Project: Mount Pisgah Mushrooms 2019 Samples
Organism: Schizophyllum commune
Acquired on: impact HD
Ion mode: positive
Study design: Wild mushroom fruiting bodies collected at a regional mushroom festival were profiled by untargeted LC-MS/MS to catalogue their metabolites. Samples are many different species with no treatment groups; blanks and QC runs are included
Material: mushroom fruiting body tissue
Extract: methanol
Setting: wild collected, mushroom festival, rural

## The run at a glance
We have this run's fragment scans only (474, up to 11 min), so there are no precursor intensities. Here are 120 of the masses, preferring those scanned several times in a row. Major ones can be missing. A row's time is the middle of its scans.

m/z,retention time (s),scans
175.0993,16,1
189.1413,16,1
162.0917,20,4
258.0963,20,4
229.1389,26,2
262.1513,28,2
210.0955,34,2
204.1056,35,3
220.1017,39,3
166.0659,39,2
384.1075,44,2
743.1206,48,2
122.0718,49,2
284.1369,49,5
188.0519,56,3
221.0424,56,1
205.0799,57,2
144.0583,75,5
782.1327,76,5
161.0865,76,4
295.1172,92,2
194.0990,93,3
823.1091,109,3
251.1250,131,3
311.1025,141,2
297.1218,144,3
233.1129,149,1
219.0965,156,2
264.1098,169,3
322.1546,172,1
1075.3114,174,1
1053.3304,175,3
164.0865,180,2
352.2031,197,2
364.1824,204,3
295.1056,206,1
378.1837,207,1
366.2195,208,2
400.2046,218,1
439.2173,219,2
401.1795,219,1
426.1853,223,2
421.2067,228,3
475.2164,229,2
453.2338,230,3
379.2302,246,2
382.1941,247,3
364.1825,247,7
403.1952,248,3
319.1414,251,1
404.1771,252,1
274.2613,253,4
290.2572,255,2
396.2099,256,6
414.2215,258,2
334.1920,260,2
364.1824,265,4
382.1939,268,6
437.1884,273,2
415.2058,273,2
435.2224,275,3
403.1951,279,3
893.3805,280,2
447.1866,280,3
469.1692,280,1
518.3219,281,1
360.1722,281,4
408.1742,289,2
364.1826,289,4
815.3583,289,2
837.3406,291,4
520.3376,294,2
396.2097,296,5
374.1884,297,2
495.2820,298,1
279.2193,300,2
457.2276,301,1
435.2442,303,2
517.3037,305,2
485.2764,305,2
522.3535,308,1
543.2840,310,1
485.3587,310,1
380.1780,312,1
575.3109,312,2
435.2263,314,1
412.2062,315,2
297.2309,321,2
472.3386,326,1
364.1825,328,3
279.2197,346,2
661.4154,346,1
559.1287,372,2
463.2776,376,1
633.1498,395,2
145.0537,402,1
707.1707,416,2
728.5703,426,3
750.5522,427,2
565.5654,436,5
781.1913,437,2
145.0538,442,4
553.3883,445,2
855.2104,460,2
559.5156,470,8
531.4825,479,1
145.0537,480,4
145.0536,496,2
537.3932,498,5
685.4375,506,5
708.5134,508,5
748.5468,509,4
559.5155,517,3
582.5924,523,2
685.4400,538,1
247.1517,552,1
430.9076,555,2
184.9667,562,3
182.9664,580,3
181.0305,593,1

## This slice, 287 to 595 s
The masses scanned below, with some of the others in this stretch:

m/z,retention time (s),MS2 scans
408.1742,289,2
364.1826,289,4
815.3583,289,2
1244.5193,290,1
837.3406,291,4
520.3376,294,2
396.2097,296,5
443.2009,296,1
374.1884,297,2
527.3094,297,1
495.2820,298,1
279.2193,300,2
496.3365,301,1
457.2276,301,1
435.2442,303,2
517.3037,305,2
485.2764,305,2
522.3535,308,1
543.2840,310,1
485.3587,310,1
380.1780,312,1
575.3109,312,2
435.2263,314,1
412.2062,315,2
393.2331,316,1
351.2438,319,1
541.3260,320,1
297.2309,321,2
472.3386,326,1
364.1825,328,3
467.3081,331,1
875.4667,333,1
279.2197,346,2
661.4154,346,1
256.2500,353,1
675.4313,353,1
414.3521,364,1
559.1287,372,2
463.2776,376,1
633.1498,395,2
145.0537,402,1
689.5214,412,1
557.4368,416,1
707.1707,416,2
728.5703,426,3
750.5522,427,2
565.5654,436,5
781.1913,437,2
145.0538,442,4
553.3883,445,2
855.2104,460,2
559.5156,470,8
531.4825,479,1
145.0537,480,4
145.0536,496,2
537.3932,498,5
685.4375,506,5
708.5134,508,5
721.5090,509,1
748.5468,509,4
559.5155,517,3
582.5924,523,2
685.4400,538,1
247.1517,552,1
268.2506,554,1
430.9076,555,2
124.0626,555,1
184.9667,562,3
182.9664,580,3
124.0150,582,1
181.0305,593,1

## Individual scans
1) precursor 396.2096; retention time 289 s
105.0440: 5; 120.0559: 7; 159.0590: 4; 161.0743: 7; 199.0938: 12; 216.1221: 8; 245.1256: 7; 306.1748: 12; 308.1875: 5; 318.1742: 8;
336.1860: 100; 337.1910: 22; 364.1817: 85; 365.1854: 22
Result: Precursor loses CH4O to 364.1817. Small ions: 105.0440 C6H5N2+. Formula: undetermined. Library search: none.

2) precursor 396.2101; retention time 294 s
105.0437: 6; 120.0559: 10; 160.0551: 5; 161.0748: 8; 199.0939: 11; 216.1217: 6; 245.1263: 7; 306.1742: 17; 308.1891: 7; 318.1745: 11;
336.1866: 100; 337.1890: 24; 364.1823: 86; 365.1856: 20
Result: Precursor loses CH4O to 364.1823, C2H4O2 to 336.1866. Formula: undetermined. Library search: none.

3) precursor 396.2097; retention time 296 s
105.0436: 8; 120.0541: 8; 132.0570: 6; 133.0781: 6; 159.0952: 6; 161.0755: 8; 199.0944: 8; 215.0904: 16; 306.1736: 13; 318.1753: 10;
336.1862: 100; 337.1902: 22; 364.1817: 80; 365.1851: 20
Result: Precursor loses CH4O to 364.1817, C2H4O2 to 336.1862. Formula: undetermined. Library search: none.

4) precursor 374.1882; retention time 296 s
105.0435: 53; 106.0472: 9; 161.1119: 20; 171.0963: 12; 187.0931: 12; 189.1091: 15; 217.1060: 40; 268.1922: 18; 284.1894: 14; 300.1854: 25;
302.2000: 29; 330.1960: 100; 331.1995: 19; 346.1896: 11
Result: Tentative composition C20H25FN3O3+.

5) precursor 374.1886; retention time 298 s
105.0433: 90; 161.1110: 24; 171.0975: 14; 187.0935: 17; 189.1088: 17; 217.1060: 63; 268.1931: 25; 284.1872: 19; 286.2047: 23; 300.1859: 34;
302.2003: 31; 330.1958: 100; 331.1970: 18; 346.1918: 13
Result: Tentative composition C20H25FN3O3+.

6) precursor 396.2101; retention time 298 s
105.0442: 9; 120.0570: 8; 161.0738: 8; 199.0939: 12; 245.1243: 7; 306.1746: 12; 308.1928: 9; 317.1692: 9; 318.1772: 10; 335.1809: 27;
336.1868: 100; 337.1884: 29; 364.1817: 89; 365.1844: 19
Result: Precursor loses CH4O to 364.1817, C2H4O2 to 336.1868. Small ions: 105.0442 C6H5N2+. Formula: undetermined. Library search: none.

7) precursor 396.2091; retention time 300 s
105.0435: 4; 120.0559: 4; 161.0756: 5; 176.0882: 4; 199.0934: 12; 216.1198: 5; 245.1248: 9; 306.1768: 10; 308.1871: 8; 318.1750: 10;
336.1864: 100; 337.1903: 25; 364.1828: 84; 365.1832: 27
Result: Precursor loses CH4O to 364.1828, C2H4O2 to 336.1864. Formula: undetermined. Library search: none.

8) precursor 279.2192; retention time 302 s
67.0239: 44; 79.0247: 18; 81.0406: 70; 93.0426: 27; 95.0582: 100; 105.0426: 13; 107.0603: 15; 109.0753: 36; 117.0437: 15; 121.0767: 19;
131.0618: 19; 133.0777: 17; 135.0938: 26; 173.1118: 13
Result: Small ions: 109.0753 C6H9N2+, 107.0603 C6H7N2+. Formula: undetermined. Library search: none.

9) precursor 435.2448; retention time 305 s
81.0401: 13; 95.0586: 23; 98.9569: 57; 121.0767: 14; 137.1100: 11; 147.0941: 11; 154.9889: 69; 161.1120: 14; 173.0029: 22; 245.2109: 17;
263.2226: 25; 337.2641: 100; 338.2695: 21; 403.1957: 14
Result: Formula: undetermined. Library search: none.

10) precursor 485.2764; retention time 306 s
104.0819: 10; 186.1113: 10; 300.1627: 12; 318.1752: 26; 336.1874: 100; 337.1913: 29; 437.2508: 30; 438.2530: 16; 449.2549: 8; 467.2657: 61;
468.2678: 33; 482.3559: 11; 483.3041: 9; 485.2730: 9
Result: Precursor loses H2O to 467.2657. Small ions: 104.0819 C3H10N3O+. Formula: undetermined. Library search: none.

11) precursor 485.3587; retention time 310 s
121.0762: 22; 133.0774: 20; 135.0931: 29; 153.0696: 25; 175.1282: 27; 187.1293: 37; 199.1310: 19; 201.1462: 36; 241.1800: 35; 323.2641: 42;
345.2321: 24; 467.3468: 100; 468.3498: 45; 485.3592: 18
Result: Precursor loses H2O to 467.3468. Small ions: 121.0762 C7H9N2+. Formula: undetermined. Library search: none.

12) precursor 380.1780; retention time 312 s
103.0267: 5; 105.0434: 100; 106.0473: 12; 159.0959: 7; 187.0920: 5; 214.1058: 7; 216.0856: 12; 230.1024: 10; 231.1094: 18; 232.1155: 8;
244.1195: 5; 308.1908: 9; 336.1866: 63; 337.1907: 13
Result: Tentative composition C19H24F2N3O3+.

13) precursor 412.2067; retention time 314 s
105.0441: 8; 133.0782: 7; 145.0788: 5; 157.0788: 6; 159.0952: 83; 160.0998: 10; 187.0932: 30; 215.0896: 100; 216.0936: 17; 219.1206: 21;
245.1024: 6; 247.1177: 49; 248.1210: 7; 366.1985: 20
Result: Ion C23H30N3O2S+, likely [M+H]+ of C23H29N3O2S; structure open.
Peaks: 366.1985 = C22H28N3S+ loss of CH2O2; 219.1206 = C14H19S+; 215.0896 = C14H15S+; 159.0952 = C7H15N2S+; 157.0788 = C7H13N2S+; 145.0788 = C6H13N2S+; 105.0441 = C6H5N2+

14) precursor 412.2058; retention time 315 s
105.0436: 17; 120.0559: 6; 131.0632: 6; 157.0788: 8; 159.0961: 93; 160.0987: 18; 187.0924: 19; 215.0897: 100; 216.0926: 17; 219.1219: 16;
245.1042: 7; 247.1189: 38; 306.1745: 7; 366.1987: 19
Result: Ion C23H30N3O2S+, likely [M+H]+ of C23H29N3O2S; structure open.

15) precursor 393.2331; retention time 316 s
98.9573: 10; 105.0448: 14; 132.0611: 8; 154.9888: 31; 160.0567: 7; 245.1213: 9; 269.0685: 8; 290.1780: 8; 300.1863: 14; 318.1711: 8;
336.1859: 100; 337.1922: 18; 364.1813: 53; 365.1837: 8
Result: Small ions: 105.0448 C6H5N2+. Formula: undetermined. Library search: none.

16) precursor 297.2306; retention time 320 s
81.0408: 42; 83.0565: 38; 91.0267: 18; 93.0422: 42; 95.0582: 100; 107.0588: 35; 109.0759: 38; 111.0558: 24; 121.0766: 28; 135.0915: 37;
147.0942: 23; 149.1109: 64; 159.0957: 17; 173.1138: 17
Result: Small ions: 135.0915 C8H11N2+, 111.0558 C5H7N2O+, 109.0759 C6H9N2+. Formula: undetermined. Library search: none.

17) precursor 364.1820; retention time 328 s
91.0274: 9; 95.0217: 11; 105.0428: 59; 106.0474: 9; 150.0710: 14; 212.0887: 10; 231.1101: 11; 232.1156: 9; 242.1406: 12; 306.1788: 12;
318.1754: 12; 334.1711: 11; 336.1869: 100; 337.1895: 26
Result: Precursor loses CO to 336.1869, CH2O to 334.1711, CH2O2 to 318.1754. Formula: undetermined. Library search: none.

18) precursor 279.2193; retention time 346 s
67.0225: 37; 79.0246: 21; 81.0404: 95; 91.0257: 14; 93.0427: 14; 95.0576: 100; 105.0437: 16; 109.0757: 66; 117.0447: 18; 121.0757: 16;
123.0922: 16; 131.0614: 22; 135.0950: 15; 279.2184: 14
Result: Small ions: 123.0922 C7H11N2+, 121.0757 C7H9N2+, 109.0757 C6H9N2+. Formula: undetermined. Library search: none.

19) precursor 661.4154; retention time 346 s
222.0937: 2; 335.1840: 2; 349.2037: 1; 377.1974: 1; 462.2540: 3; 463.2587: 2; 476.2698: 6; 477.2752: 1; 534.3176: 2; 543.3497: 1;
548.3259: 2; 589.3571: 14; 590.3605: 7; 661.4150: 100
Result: Ion C33H58N4NaO8+, likely [M+Na]+ of C33H58N4O8; structure open.

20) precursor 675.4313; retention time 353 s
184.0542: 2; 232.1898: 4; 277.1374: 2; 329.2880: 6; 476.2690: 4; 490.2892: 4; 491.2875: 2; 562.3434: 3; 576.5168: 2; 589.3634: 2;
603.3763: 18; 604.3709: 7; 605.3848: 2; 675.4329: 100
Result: Composition C34H60N4NaO8+; not identified further. This scan alone may not settle the call.

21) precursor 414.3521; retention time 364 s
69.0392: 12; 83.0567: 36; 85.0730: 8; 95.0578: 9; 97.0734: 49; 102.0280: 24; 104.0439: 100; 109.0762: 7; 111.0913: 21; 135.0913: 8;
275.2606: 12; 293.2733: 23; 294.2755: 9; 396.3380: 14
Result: Small ions: 135.0913 C8H11N2+, 111.0913 C6H11N2+, 109.0762 C6H9N2+. Formula: undetermined. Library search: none.

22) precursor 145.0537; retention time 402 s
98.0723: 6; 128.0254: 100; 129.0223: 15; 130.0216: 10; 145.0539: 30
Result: Reads as calcium adduct ion (CaC5H13O2+).

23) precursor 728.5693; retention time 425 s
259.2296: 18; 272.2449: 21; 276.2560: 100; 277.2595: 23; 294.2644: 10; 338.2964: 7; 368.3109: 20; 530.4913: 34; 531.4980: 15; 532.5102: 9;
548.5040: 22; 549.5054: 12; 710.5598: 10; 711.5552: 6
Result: Tentative composition C41H78NO9+. This scan alone may not settle the call.

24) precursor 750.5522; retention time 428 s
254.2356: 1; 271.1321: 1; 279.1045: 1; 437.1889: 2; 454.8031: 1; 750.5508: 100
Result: Tentative composition C43H76NO9+. This scan alone may not settle the call.

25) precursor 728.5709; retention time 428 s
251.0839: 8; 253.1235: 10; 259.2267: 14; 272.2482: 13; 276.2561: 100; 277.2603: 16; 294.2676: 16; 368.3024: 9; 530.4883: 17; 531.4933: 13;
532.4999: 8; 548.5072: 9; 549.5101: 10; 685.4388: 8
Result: Tentative composition C41H78NO9+. This scan alone may not settle the call.

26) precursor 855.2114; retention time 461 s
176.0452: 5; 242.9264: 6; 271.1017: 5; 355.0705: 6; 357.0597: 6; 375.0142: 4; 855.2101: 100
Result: Tentative composition C42H40NaO18+. This scan alone may not settle the call.
Peaks: 855.2101 = C42H40NaO18+ precursor; 271.1017 = C9H19O9+; 176.0452 = C8H9NaO3+•

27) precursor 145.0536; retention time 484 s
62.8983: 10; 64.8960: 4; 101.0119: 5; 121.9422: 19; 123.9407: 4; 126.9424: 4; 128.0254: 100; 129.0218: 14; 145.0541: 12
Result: Ranked ion formulas (unconfirmed): C6H10ClN2+, score 0.10. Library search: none.

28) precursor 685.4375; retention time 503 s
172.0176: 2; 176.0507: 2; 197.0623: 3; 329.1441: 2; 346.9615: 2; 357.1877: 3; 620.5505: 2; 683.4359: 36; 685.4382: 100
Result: Tentative composition C42H63NaO4P+. This ion alone may not settle the call.

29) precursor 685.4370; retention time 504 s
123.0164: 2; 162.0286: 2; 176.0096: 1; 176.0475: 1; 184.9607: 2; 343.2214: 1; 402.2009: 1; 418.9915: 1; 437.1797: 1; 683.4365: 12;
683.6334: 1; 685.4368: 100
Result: Tentative composition C42H63NaO4P+. This ion alone may not settle the call.

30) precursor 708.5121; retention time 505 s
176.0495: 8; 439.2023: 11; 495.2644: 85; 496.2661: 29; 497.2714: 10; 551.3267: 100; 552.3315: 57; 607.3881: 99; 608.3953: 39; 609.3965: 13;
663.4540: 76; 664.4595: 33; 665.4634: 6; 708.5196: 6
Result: Precursor loses C2H7N to 663.4540. Ranked ion formulas (unconfirmed): C37H76NO7P2+, score 0.19. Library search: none.

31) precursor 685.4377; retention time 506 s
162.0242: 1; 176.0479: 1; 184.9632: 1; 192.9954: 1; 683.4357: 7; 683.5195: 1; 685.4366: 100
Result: Composition C42H63NaO4P+; not identified further. This ion alone may not settle the call.

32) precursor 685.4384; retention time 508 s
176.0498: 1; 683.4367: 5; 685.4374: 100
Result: Composition C42H63NaO4P+; not identified further. This ion alone may not settle the call.

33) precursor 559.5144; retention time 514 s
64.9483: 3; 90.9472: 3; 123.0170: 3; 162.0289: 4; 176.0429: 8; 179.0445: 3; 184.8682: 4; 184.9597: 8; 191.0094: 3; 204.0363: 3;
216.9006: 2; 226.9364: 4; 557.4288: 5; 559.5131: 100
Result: Reads as inorganic or metal-containing ion. This scan alone may not settle the call.

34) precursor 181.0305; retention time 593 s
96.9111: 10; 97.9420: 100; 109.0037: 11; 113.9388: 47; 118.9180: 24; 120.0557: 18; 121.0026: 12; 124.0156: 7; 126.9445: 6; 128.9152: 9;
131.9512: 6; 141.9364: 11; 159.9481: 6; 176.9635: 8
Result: Reads as inorganic or metal-containing ion.

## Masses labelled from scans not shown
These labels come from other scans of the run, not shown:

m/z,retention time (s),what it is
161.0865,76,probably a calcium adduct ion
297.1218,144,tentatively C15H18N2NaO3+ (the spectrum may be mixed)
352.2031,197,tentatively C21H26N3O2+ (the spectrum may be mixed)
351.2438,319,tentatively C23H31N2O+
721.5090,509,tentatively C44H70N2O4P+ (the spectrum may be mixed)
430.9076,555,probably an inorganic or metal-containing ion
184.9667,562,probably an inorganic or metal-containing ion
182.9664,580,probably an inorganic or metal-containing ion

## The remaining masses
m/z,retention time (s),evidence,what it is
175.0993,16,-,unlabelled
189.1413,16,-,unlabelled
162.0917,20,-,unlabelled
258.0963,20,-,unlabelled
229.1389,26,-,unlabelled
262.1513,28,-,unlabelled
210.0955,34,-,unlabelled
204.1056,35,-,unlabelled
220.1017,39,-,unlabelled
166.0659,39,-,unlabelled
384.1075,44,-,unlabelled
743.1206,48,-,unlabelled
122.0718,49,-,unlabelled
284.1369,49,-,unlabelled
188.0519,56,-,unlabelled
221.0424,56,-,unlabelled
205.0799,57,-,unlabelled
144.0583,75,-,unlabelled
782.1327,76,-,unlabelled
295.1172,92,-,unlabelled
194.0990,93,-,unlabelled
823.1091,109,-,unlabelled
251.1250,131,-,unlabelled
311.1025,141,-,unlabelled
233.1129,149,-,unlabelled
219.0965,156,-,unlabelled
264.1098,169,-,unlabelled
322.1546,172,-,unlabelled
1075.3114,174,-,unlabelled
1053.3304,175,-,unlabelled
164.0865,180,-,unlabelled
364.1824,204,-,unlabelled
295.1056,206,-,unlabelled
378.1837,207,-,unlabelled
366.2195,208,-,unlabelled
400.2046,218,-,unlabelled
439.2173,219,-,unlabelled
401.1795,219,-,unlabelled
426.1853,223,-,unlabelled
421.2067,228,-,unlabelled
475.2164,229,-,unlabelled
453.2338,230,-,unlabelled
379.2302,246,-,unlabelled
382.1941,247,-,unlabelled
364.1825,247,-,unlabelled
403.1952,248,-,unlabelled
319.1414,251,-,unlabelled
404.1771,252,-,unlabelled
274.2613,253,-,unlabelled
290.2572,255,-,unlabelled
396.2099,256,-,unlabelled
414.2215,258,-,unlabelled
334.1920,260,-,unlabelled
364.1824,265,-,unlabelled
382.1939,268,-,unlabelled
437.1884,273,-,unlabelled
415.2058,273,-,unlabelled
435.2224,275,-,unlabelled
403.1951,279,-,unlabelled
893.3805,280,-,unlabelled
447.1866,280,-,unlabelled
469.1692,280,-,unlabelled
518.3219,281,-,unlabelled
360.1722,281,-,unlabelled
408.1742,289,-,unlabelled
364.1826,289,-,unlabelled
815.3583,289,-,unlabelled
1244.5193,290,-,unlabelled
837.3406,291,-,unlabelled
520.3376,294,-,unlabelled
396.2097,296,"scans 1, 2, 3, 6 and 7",unlabelled
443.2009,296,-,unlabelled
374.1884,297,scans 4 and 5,tentatively C20H25FN3O3+
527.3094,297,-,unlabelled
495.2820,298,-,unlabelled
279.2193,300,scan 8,unlabelled
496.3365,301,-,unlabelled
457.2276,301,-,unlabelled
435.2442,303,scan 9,unlabelled
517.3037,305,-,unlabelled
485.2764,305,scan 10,unlabelled
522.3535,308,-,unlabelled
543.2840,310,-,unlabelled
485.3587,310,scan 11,unlabelled
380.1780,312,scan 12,tentatively C19H24F2N3O3+
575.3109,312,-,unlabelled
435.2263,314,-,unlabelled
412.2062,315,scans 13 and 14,probably C23H29N3O2S [M+H]+
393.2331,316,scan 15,unlabelled
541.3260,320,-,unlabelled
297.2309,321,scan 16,unlabelled
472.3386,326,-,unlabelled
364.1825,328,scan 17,unlabelled
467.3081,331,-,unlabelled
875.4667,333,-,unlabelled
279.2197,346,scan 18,unlabelled
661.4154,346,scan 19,probably C33H58N4O8 [M+Na]+
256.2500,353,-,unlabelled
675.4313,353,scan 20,probably C34H60N4NaO8+
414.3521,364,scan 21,unlabelled
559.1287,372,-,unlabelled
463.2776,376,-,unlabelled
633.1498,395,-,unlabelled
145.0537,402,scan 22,probably a calcium adduct ion
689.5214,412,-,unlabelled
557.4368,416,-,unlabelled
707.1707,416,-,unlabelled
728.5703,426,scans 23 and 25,tentatively C41H78NO9+
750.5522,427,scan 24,tentatively C43H76NO9+
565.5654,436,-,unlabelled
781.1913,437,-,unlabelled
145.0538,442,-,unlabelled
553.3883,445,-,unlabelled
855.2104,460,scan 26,tentatively C42H40NaO18+
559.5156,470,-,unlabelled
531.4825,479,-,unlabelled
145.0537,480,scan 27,unlabelled
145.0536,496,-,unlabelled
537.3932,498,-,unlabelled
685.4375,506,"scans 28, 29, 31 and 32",tentatively C42H63NaO4P+
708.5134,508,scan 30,unlabelled
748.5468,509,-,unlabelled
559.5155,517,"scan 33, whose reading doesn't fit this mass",unlabelled
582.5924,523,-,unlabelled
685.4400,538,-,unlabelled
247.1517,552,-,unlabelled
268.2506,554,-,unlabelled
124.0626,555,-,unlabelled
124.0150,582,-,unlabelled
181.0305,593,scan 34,probably an inorganic or metal-containing ion